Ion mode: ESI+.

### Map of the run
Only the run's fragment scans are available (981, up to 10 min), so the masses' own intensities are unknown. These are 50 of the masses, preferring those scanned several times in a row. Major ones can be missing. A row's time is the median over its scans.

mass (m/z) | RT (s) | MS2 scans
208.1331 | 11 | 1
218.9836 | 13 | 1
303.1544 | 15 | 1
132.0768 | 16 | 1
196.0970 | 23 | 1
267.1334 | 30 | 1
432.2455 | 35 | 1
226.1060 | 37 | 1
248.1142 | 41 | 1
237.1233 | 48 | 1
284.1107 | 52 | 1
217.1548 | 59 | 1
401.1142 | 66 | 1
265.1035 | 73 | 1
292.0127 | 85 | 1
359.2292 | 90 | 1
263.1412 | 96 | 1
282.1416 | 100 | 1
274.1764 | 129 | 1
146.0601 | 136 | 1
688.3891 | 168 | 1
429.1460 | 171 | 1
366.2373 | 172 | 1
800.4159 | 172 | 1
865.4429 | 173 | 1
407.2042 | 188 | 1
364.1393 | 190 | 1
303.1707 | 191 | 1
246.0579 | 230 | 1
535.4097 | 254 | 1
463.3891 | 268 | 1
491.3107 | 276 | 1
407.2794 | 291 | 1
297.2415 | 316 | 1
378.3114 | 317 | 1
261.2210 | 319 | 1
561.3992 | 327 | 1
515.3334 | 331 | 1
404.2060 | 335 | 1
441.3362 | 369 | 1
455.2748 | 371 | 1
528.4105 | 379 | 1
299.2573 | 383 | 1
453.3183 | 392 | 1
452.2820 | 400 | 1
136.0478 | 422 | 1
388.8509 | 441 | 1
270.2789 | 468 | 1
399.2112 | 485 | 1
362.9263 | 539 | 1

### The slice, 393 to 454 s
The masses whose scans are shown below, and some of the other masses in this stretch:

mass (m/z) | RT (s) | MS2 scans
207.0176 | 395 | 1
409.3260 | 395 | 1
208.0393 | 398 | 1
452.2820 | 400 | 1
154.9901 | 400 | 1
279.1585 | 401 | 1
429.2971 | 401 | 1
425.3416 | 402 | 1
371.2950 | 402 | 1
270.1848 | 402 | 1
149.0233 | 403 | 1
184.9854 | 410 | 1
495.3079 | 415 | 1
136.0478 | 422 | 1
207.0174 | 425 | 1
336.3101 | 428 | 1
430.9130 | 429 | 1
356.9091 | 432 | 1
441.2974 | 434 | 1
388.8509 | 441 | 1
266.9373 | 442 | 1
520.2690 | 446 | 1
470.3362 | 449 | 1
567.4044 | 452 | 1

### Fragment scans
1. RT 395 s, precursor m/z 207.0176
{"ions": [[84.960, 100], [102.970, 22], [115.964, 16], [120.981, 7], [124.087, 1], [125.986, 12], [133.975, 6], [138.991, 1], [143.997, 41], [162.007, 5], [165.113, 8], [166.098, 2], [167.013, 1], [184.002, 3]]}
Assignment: Likely inorganic or metal-containing ion.

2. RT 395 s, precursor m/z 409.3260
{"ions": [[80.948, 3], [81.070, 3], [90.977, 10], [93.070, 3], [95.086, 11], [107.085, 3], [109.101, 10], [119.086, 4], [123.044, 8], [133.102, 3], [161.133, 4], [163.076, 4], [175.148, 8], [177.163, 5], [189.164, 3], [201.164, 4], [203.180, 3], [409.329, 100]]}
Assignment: Fragments with one fitting formula: 133.102 C10H13+, 123.044 C7H7O2+, 119.086 C9H11+, 109.101 C8H13+, 107.085 C8H11+, 95.086 C7H11+, 93.070 C7H9+, 81.070 C6H9+.

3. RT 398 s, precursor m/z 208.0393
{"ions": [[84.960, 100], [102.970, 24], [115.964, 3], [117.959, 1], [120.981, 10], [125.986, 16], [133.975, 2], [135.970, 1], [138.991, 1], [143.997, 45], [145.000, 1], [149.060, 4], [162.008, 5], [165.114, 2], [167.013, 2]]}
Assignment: Reads as calcium adduct ion (CaC7H10N3O2+).

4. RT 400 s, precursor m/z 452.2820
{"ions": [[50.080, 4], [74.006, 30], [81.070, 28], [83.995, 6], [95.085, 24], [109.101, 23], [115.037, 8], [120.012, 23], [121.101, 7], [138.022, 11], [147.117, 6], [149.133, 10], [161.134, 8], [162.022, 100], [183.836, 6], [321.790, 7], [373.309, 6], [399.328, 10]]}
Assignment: Ion formula probably C25H42NO4S+.
Fragment ions:
373.309: C25H41O2+
162.022: C5H8NO3S+
149.133: C11H17+
147.117: C11H15+
138.022: C3H8NO3S+
121.101: C9H13+
120.012: C3H6NO2S+
109.101: C8H13+
95.085: C7H11+
81.070: C6H9+
74.006: C2H4NS+
Possible structures for C25H41NO4S [M+H]+ (probability):
0.52 CC(=O)NC(CS(=O)CC=C(C)CCC=C(C)CCC=C(C)CCC=C(C)C)C(=O)O
0.48 not listed

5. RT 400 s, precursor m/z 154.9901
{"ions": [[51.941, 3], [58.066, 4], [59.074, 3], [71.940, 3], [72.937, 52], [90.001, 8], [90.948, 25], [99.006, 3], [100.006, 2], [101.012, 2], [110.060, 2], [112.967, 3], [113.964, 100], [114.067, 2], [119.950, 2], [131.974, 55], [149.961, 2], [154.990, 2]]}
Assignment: Likely inorganic or metal-containing ion.

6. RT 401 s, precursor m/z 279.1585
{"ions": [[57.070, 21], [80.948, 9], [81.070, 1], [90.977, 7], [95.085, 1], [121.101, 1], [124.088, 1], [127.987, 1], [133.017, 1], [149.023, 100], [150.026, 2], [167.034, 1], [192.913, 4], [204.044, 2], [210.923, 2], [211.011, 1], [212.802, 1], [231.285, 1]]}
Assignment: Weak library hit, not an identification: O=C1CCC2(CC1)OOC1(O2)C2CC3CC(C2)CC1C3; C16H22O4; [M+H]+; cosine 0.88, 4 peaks. Candidate ion formulas, none certain: C16H23O4+, score 0.70. Top candidate: [M+H]+ of C16H22O4. Assuming C16H23O4+: peaks explained: 149.023 C8H5O3+, 57.070 C4H9+.

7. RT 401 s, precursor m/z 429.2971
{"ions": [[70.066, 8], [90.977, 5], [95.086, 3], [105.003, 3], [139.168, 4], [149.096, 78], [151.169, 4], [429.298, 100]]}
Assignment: Ion formula probably C25H42NaO4+.
Fragment ions:
429.298: C25H42NaO4+ (precursor)
149.096: C10H13O+
95.086: C7H11+

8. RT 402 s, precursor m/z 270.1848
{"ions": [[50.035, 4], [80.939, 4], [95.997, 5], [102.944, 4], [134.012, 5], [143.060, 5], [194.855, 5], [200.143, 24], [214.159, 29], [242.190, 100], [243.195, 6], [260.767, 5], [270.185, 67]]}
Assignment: Ion C18H24NO+, likely [M+H]+ of C18H23NO; structure open.
Fragment ions:
270.185: C18H24NO+ (precursor)
242.190: C17H24N+
214.159: C15H20N+
200.143: C14H18N+

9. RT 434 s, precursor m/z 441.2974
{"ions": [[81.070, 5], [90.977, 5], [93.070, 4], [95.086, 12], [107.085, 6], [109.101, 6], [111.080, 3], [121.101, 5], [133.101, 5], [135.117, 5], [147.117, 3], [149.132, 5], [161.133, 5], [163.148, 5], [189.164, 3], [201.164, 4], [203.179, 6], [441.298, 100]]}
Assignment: The ion is C28H41O4+.
Fragment ions:
441.298: C28H41O4+ (precursor)
203.179: C15H23+
201.164: C15H21+
189.164: C14H21+
163.148: C12H19+
161.133: C12H17+
149.132: C11H17+
147.117: C11H15+
135.117: C10H15+
133.101: C10H13+
121.101: C9H13+
111.080: C7H11O+
109.101: C8H13+
107.085: C8H11+
95.086: C7H11+
93.070: C7H9+
81.070: C6H9+

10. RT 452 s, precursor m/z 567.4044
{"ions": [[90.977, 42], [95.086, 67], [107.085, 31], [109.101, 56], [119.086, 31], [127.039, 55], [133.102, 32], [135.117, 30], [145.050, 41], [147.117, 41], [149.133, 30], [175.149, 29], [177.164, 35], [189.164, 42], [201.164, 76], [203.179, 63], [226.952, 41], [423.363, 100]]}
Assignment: The ion is C36H55O5+.
Fragment ions:
423.363: C30H47O+
203.179: C15H23+
201.164: C15H21+
189.164: C14H21+
177.164: C13H21+
175.149: C13H19+
149.133: C11H17+
147.117: C11H15+
145.050: C6H9O4+
135.117: C10H15+
133.102: C10H13+
127.039: C6H7O3+
119.086: C9H11+
109.101: C8H13+
107.085: C8H11+
95.086: C7H11+

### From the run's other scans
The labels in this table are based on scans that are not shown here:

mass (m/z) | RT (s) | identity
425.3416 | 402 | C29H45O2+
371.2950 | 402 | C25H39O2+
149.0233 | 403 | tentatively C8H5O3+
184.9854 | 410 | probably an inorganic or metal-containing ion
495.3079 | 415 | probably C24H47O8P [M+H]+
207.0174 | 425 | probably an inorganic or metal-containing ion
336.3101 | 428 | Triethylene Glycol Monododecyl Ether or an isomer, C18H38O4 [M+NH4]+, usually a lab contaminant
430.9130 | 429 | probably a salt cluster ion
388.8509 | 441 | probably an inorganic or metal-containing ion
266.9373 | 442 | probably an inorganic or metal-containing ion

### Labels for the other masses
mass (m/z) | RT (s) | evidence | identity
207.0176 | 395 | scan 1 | probably an inorganic or metal-containing ion
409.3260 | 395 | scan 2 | no label
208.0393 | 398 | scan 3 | probably a calcium adduct ion
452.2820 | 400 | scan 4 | tentatively C25H42NO4S+
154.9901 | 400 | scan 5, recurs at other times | probably an inorganic or metal-containing ion (perhaps background, or a peak's tail)
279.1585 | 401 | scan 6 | no label
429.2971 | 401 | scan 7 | tentatively C25H42NaO4+
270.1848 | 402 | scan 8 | probably C18H23NO [M+H]+
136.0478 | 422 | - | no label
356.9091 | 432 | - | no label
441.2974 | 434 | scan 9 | C28H41O4+
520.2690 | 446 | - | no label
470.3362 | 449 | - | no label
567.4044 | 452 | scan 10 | C36H55O5+